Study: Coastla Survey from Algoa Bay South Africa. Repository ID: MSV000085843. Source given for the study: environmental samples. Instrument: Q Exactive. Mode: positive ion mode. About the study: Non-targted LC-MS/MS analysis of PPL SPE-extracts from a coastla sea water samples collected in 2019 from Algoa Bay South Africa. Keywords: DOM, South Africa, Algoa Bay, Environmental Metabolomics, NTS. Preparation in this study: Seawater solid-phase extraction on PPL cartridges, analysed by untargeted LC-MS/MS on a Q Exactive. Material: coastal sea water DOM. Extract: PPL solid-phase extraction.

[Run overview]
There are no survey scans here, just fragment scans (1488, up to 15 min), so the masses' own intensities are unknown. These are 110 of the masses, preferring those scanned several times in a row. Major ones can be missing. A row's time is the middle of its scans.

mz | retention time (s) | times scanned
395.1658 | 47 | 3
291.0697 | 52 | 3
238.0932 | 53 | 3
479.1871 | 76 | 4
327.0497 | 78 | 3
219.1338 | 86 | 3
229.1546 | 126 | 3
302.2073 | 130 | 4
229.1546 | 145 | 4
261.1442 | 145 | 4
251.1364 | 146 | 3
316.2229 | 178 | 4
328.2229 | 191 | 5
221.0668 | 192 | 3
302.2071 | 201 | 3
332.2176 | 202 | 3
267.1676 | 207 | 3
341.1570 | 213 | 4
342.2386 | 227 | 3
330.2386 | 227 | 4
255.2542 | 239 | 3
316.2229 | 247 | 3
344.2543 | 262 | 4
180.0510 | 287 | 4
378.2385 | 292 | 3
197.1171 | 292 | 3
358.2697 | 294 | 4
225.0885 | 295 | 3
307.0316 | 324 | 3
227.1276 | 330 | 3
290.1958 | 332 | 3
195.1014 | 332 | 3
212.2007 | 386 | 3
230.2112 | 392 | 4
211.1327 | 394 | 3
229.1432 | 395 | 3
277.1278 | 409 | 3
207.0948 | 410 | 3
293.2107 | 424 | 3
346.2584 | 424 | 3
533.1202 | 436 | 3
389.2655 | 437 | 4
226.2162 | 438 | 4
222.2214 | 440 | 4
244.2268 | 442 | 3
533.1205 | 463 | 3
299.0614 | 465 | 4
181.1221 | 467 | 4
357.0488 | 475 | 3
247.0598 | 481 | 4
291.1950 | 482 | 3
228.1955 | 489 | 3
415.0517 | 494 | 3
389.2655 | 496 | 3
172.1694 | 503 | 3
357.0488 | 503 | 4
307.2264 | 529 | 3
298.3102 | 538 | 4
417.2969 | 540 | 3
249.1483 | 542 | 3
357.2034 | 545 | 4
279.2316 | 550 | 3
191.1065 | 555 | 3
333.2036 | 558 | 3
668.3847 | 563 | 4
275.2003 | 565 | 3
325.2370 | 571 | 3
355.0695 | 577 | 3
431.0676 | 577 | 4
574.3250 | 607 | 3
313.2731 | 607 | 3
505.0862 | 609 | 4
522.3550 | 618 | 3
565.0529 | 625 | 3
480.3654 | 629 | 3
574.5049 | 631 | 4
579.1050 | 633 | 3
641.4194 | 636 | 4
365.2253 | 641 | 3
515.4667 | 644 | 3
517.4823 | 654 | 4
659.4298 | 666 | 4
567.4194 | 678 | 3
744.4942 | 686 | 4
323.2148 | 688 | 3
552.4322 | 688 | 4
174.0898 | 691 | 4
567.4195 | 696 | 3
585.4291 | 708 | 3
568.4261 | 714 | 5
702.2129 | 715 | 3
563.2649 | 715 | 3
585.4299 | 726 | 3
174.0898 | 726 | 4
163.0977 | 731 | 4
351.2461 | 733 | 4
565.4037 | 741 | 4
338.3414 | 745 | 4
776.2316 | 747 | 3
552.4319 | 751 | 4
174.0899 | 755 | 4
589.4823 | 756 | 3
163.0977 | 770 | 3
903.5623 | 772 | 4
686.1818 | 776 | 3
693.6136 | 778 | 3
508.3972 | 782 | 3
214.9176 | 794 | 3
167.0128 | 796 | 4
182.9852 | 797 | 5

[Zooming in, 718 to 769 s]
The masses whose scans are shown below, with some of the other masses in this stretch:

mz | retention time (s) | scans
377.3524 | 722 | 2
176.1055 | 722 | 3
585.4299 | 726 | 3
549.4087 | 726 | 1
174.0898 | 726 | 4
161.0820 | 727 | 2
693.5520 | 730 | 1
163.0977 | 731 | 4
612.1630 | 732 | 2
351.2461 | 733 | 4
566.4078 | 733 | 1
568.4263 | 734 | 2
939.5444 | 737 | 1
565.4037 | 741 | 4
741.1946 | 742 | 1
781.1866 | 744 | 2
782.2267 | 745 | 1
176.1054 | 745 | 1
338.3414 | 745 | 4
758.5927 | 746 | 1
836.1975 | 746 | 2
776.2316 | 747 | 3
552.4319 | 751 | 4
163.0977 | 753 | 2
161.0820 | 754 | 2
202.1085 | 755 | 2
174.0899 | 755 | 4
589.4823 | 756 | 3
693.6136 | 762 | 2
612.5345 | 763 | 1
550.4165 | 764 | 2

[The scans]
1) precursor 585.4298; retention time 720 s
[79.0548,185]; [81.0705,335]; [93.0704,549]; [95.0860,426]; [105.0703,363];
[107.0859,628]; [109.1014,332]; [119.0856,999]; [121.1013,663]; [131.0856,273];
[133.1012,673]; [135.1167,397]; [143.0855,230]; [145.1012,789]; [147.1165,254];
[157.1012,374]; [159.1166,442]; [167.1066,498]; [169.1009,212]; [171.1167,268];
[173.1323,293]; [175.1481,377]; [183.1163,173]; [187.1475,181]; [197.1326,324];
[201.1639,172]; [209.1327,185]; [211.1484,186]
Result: Level 3: C40H56O3 | [M+H]+ | Antheraxanthin or isomer | C(C=CC(C)=CC=CC=C(C)C=CC=C(C)C=CC1=C(C)CC(O)CC1(C)C)=C(C)C=CC12OC1(C)CC(O)CC2(C)C.
Peaks: 93.0704 C7H9+; 95.0860 C7H11+; 105.0703 C8H9+; 107.0859 C8H11+; 109.1014 C8H13+; 119.0856 C9H11+; 121.1013 C9H13+; 131.0856 C10H11+; 133.1012 C10H13+; 135.1167 C10H15+; 143.0855 C11H11+; 145.1012 C11H13+; 147.1165 C11H15+; 157.1012 C12H13+; 159.1166 C12H15+; 169.1009 C13H13+; 171.1167 C13H15+; 173.1323 C13H17+; 175.1481 C13H19+; 183.1163 C14H15+; 187.1475 C14H19+; 197.1326 C15H17+; 201.1639 C15H21+; 209.1327 C16H17+; 211.1484 C16H19+

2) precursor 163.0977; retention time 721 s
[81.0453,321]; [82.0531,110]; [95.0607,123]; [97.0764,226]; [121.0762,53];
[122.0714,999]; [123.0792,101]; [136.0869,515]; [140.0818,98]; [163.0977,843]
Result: The ion is C8H11N4+. (p = 1.00).
Peaks: 81.0453 C4H5N2+ loss of C4H6N2; 95.0607 C5H7N2+ loss of C3H4N2; 97.0764 C5H9N2+ loss of C3H2N2; 121.0762 C7H9N2+ loss of CH2N2; 122.0714 C6H8N3+ loss of C2H3N; 123.0792 C6H9N3+•; 136.0869 C7H10N3+ loss of HCN; 163.0977 C8H11N4+ precursor

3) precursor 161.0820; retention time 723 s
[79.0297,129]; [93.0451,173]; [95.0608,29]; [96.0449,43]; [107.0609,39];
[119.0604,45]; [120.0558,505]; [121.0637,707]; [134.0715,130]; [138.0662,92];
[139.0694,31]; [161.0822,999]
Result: The ion is C8H9N4+. (p = 1.00).
Peaks: 79.0297 C4H3N2+ loss of C4H6N2; 93.0451 C5H5N2+ loss of C3H4N2; 95.0608 C5H7N2+ loss of C3H2N2; 107.0609 C6H7N2+ loss of C2H2N2; 119.0604 C7H7N2+ loss of CH2N2; 120.0558 C6H6N3+ loss of C2H3N; 121.0637 C6H7N3+•; 134.0715 C7H8N3+ loss of HCN; 161.0822 C8H9N4+ precursor

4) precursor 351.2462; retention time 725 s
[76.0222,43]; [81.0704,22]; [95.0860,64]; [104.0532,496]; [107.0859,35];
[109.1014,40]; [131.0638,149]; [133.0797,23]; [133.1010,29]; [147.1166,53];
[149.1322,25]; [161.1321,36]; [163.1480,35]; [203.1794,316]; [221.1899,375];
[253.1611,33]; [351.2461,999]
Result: Formula only (level 4): C20H34N2OS, [M+H]+.
Peaks: 76.0222 C2H6NS+; 81.0704 C6H9+; 95.0860 C7H11+; 104.0532 C4H10NS+; 107.0859 C8H11+; 109.1014 C8H13+; 131.0638 C5H11N2S+; 133.0797 C5H13N2S+; 133.1010 C10H13+; 147.1166 C11H15+; 149.1322 C11H17+; 161.1321 C12H17+; 163.1480 C12H19+; 203.1794 C15H23+; 221.1899 C15H25O+; 351.2461 C20H35N2OS+ precursor

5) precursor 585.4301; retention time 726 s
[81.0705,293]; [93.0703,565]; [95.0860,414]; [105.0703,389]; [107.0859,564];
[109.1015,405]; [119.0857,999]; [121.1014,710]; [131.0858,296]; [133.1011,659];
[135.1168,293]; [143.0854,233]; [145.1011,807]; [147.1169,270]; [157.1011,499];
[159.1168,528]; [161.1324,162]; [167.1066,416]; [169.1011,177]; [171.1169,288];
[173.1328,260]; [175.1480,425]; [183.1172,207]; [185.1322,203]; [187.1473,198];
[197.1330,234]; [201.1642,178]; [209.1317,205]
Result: C40H56O3, [M+H]+: Antheraxanthin or an isomer (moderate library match). C(=CC=C(C)C=CC=C(C)C=CC12OC1(C)CC(O)CC2(C)C)C=C(C)C=CC=C(C)C=CC1=C(C)CC(O)CC1(C)C. Belongs to Lipids and lipid-like molecules > Prenol lipids.
Peaks: 93.0703 C7H9+; 95.0860 C7H11+; 105.0703 C8H9+; 107.0859 C8H11+; 109.1015 C8H13+; 119.0857 C9H11+; 121.1014 C9H13+; 131.0858 C10H11+; 133.1011 C10H13+; 135.1168 C10H15+; 143.0854 C11H11+; 145.1011 C11H13+; 147.1169 C11H15+; 157.1011 C12H13+; 159.1168 C12H15+; 161.1324 C12H17+; 169.1011 C13H13+; 171.1169 C13H15+; 173.1328 C13H17+; 175.1480 C13H19+; 183.1172 C14H15+; 185.1322 C14H17+; 197.1330 C15H17+; 201.1642 C15H21+

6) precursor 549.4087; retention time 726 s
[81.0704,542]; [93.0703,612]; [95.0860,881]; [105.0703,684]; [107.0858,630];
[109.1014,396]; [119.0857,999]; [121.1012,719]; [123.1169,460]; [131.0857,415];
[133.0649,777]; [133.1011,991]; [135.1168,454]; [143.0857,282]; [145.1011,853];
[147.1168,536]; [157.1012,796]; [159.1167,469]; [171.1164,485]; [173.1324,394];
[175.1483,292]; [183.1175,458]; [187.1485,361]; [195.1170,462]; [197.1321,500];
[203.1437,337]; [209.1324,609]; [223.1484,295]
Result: Tentative composition C40H53O+. (p = 0.66).
Peaks: 81.0704 C6H9+; 93.0703 C7H9+; 95.0860 C7H11+; 105.0703 C8H9+; 107.0858 C8H11+; 109.1014 C8H13+; 119.0857 C9H11+; 121.1012 C9H13+; 123.1169 C9H15+; 131.0857 C10H11+; 133.0649 C9H9O+; 133.1011 C10H13+; 135.1168 C10H15+; 143.0857 C11H11+; 145.1011 C11H13+; 147.1168 C11H15+; 157.1012 C12H13+; 159.1167 C12H15+; 171.1164 C13H15+; 173.1324 C13H17+; 175.1483 C13H19+; 183.1175 C14H15+; 187.1485 C14H19+; 195.1170 C15H15+; 197.1321 C15H17+; 203.1437 C14H19O+; 209.1324 C16H17+; 223.1484 C17H19+

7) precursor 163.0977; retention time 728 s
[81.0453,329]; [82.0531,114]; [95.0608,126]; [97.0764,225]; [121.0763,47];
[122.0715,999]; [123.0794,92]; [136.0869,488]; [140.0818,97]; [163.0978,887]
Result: The ion is C8H11N4+. (p = 1.00).
Peaks: 81.0453 C4H5N2+ loss of C4H6N2; 95.0608 C5H7N2+ loss of C3H4N2; 97.0764 C5H9N2+ loss of C3H2N2; 121.0763 C7H9N2+ loss of CH2N2; 122.0715 C6H8N3+ loss of C2H3N; 136.0869 C7H10N3+ loss of HCN; 163.0978 C8H11N4+ precursor

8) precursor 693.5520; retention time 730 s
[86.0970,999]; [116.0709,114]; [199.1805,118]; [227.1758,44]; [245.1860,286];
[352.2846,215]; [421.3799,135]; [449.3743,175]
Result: Likely formula C39H72N4O6 ([M+H]+, ion C39H73N4O6+). (p = 0.92). Likely class: Peptidomimetics.
Peaks: 86.0970 C5H12N+; 116.0709 C5H10NO2+; 199.1805 C11H23N2O+; 227.1758 C12H23N2O2+; 245.1860 C12H25N2O3+; 352.2846 C21H38NO3+; 421.3799 C26H49N2O2+; 449.3743 C27H49N2O3+

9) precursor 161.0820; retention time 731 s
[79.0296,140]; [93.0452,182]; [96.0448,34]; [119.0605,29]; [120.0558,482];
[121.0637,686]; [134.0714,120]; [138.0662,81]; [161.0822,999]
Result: The ion is C8H9N4+. (p = 1.00).
Peaks: 79.0296 C4H3N2+ loss of C4H6N2; 93.0452 C5H5N2+ loss of C3H4N2; 119.0605 C7H7N2+ loss of CH2N2; 120.0558 C6H6N3+ loss of C2H3N; 121.0637 C6H7N3+•; 134.0714 C7H8N3+ loss of HCN; 161.0822 C8H9N4+ precursor

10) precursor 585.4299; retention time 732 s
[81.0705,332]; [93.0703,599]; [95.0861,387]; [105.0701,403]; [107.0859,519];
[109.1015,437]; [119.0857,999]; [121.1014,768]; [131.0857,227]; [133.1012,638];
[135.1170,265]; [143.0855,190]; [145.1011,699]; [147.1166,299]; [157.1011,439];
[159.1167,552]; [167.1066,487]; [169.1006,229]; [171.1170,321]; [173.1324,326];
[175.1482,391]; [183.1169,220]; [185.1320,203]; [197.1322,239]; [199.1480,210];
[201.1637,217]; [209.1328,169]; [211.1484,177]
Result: C40H56O3, [M+H]+: Antheraxanthin or an isomer (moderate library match). CC(C=CC=C(C)C=CC1=C(C)CC(O)CC1(C)C)=CC=CC=C(C)C=CC=C(C)C=CC12OC1(C)CC(O)CC2(C)C.
Peaks: 93.0703 C7H9+; 95.0861 C7H11+; 105.0701 C8H9+; 107.0859 C8H11+; 109.1015 C8H13+; 119.0857 C9H11+; 121.1014 C9H13+; 131.0857 C10H11+; 133.1012 C10H13+; 135.1170 C10H15+; 143.0855 C11H11+; 145.1011 C11H13+; 147.1166 C11H15+; 157.1011 C12H13+; 159.1167 C12H15+; 169.1006 C13H13+; 171.1170 C13H15+; 173.1324 C13H17+; 175.1482 C13H19+; 183.1169 C14H15+; 185.1320 C14H17+; 197.1322 C15H17+; 199.1480 C15H19+; 201.1637 C15H21+; 209.1328 C16H17+; 211.1484 C16H19+

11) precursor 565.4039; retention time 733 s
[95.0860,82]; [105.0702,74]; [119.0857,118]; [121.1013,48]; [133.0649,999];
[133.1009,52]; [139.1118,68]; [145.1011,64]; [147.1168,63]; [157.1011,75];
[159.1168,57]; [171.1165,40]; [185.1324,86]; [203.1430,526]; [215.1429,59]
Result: Level 2: Canthaxanthin (Euglenanone) | C40H52O2 | [M+H]+ | C1CC(C)(C)C(C=CC(C)=CC=CC(C)=CC=CC=C(C)C=CC=C(C)C=CC2=C(C)C(=O)CCC2(C)C)=C(C)C1=O A positional isomer or stereoisomer could give the same spectrum. Belongs to Lipids and lipid-like molecules / Prenol lipids.
Peaks: 95.0860 C7H11+; 105.0702 C8H9+; 119.0857 C9H11+; 121.1013 C9H13+; 133.0649 C9H9O+; 133.1009 C10H13+; 139.1118 C9H15O+ (piece *C1=C(C)C(=O)CCC1(C)C); 145.1011 C11H13+; 147.1168 C11H15+; 157.1011 C12H13+; 159.1168 C12H15+; 171.1165 C13H15+; 185.1324 C14H17+; 203.1430 C14H19O+ (piece *C=C(C)C=CC1=C(C)C(=O)CCC1(C)C); 215.1429 C15H19O+

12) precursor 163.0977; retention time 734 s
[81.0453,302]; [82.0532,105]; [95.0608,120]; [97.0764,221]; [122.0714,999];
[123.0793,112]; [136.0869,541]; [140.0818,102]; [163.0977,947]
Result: The ion is C8H11N4+. (p = 1.00).
Peaks: 81.0453 C4H5N2+ loss of C4H6N2; 95.0608 C5H7N2+ loss of C3H4N2; 97.0764 C5H9N2+ loss of C3H2N2; 122.0714 C6H8N3+ loss of C2H3N; 123.0793 C6H9N3+•; 136.0869 C7H10N3+ loss of HCN; 163.0977 C8H11N4+ precursor

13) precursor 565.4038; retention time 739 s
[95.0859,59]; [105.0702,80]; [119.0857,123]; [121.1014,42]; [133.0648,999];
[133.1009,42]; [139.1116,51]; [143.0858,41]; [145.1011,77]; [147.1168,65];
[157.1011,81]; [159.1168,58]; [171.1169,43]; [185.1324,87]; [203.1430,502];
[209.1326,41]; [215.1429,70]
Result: C40H52O2, seen as [M+H]+. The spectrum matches Canthaxanthin (Euglenanone), CC(C=CC=C(C)C=CC1=C(C)C(=O)CCC1(C)C)=CC=CC=C(C)C=CC=C(C)C=CC1=C(C)C(=O)CCC1(C)C (MSI level 2).
Peaks: 95.0859 C7H11+; 105.0702 C8H9+; 119.0857 C9H11+; 121.1014 C9H13+; 133.0648 C9H9O+; 133.1009 C10H13+; 139.1116 C9H15O+ (piece *C1=C(C)C(=O)CCC1(C)C); 143.0858 C11H11+; 145.1011 C11H13+; 147.1168 C11H15+; 157.1011 C12H13+; 159.1168 C12H15+; 171.1169 C13H15+; 185.1324 C14H17+; 203.1430 C14H19O+ (piece *C=C(C)C=CC1=C(C)C(=O)CCC1(C)C); 209.1326 C16H17+; 215.1429 C15H19O+

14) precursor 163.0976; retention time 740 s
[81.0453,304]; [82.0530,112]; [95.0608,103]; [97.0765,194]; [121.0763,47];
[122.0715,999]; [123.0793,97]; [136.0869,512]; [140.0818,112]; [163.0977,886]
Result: The ion is C8H11N4+. (p = 1.00).
Peaks: 81.0453 C4H5N2+ loss of C4H6N2; 95.0608 C5H7N2+ loss of C3H4N2; 97.0765 C5H9N2+ loss of C3H2N2; 121.0763 C7H9N2+ loss of CH2N2; 122.0715 C6H8N3+ loss of C2H3N; 136.0869 C7H10N3+ loss of HCN; 163.0977 C8H11N4+ precursor

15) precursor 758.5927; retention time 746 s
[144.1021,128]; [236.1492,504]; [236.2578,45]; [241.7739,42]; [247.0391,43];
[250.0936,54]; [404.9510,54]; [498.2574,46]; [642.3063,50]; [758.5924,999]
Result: [M+H]+ of DGTS 36:5, C46H79NO7 (rule-based lipid annotation). Only the total of carbons and double bonds is known.
Peaks: 144.1021 C7H14NO2+; 236.1492 C10H22NO5+; 758.5924 C46H80NO7+ precursor

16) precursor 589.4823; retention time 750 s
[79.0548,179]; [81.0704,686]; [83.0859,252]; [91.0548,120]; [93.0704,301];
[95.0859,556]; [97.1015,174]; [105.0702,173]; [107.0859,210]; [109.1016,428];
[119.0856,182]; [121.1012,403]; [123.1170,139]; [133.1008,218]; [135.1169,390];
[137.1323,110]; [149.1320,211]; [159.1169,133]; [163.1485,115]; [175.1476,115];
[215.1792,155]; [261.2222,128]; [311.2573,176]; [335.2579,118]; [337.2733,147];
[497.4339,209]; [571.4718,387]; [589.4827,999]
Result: The ion is C37H65O5+. (p = 0.95). Likely class: Glycerolipids.
Peaks: 79.0548 C6H7+; 81.0704 C6H9+; 83.0859 C6H11+; 91.0548 C7H7+; 93.0704 C7H9+; 95.0859 C7H11+; 97.1015 C7H13+; 105.0702 C8H9+; 107.0859 C8H11+; 109.1016 C8H13+; 119.0856 C9H11+; 121.1012 C9H13+; 123.1170 C9H15+; 133.1008 C10H13+; 135.1169 C10H15+; 137.1323 C10H17+; 149.1320 C11H17+; 159.1169 C12H15+; 163.1485 C12H19+; 175.1476 C13H19+; 215.1792 C16H23+; 261.2222 C18H29O+; 335.2579 C21H35O3+; 337.2733 C21H37O3+; 571.4718 C37H63O4+ loss of H2O; 589.4827 C37H65O5+ precursor

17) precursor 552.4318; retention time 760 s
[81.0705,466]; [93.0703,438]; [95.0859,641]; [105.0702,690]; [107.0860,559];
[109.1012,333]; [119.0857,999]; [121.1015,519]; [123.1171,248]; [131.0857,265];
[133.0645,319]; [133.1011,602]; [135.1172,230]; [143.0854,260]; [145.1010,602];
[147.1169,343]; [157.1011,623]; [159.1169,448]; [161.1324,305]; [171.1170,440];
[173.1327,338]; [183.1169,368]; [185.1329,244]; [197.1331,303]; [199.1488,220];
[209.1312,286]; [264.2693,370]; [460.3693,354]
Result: By mass alone: 173.1327 C13H17+, 171.1170 C13H15+, 161.1324 C12H17+, 159.1169 C12H15+, 157.1011 C12H13+, 147.1169 C11H15+, 145.1010 C11H13+, 143.0854 C11H11+, 135.1172 C10H15+, 133.1011 C10H13+, 133.0645 C9H9O+, 131.0857 C10H11+, 123.1171 C9H15+, 121.1015 C9H13+, 119.0857 C9H11+, 109.1012 C8H13+, 107.0860 C8H11+, 105.0702 C8H9+, 95.0859 C7H11+, 93.0703 C7H9+, 81.0705 C6H9+. Formula: undetermined. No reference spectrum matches.

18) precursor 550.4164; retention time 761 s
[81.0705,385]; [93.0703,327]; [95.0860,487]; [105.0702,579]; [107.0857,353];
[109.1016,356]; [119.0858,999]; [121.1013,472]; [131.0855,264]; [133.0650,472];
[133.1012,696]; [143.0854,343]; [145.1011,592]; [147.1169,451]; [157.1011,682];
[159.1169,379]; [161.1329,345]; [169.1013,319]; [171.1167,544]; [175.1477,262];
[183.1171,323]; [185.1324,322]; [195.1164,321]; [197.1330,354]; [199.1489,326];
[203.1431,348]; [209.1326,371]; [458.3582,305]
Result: By mass alone: 171.1167 C13H15+, 169.1013 C13H13+, 161.1329 C12H17+, 159.1169 C12H15+, 157.1011 C12H13+, 147.1169 C11H15+, 145.1011 C11H13+, 143.0854 C11H11+, 133.1012 C10H13+, 131.0855 C10H11+, 121.1013 C9H13+, 119.0858 C9H11+, 109.1016 C8H13+, 107.0857 C8H11+, 105.0702 C8H9+, 95.0860 C7H11+, 93.0703 C7H9+. Formula: undetermined. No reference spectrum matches.

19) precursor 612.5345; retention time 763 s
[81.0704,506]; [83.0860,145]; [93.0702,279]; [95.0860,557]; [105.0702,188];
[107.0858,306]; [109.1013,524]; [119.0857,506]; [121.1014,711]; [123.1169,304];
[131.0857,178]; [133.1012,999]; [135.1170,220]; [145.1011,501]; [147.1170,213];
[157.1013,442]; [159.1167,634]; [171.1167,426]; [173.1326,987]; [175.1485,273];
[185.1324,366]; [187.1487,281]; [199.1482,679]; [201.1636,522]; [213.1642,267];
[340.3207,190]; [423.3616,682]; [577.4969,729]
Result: Tentative composition C40H70NO3+. (p = 0.65).
Peaks: 81.0704 C6H9+; 83.0860 C6H11+; 93.0702 C7H9+; 95.0860 C7H11+; 105.0702 C8H9+; 107.0858 C8H11+; 109.1013 C8H13+; 119.0857 C9H11+; 121.1014 C9H13+; 123.1169 C9H15+; 131.0857 C10H11+; 133.1012 C10H13+; 135.1170 C10H15+; 145.1011 C11H13+; 147.1170 C11H15+; 157.1013 C12H13+; 159.1167 C12H15+; 171.1167 C13H15+; 173.1326 C13H17+; 175.1485 C13H19+; 185.1324 C14H17+; 187.1487 C14H19+; 199.1482 C15H19+; 201.1636 C15H21+; 213.1642 C16H21+; 340.3207 C21H42NO2+; 423.3616 C30H47O+

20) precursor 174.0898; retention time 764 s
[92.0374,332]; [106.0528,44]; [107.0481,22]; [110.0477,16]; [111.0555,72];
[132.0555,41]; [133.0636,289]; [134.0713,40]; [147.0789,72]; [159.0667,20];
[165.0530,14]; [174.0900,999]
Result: Losses from the precursor: HCN to 147.0789. By mass alone: 159.0667 C8H7N4+, 134.0713 C7H8N3+, 132.0555 C7H6N3+. Formula: undetermined. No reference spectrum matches.

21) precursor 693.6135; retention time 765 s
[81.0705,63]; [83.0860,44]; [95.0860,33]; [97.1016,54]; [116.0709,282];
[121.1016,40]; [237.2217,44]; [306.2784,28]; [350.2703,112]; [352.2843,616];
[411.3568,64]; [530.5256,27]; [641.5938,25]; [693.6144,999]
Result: By mass alone: 121.1016 C9H13+, 116.0709 C5H10NO2+, 97.1016 C7H13+, 95.0860 C7H11+, 83.0860 C6H11+. Formula: undetermined. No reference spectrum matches.

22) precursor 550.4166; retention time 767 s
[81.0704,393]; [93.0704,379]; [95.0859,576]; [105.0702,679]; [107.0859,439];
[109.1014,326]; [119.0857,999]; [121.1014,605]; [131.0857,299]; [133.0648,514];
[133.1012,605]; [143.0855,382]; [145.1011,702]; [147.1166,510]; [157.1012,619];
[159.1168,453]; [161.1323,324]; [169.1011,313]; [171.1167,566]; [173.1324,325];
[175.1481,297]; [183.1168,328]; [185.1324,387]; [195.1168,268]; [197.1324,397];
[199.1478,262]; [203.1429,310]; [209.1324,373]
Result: By mass alone: 173.1324 C13H17+, 171.1167 C13H15+, 169.1011 C13H13+, 161.1323 C12H17+, 159.1168 C12H15+, 157.1012 C12H13+, 147.1166 C11H15+, 145.1011 C11H13+, 143.0855 C11H11+, 133.1012 C10H13+, 131.0857 C10H11+, 121.1014 C9H13+, 119.0857 C9H11+, 109.1014 C8H13+, 107.0859 C8H11+, 105.0702 C8H9+, 95.0859 C7H11+, 93.0704 C7H9+, 81.0704 C6H9+. Formula: undetermined. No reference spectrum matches.

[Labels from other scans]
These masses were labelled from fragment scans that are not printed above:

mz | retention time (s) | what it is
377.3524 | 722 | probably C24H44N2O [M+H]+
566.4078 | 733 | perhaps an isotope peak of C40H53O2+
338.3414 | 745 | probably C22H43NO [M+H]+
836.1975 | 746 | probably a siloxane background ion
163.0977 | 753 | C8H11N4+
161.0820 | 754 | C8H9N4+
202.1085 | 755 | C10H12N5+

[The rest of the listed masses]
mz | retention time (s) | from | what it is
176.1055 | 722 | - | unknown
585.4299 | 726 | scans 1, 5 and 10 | tentatively Antheraxanthin or an isomer, C40H56O3 [M+H]+
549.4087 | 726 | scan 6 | tentatively C40H53O+
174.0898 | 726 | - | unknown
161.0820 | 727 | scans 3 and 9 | C8H9N4+
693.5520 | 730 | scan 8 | probably C39H72N4O6 [M+H]+
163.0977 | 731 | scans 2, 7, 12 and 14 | C8H11N4+
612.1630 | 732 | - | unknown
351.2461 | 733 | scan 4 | probably C20H34N2OS [M+H]+
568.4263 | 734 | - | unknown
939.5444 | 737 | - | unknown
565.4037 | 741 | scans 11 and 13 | putatively Canthaxanthin (Euglenanone), C40H52O2 [M+H]+
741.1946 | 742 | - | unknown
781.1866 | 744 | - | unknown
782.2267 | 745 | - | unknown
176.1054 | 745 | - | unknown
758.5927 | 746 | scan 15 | DGTS 36:5, C46H79NO7 [M+H]+
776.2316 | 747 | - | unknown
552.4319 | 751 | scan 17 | unknown
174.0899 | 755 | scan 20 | unknown
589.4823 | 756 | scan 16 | C37H65O5+
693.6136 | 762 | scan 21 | unknown
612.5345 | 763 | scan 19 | tentatively C40H70NO3+
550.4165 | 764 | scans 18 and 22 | unknown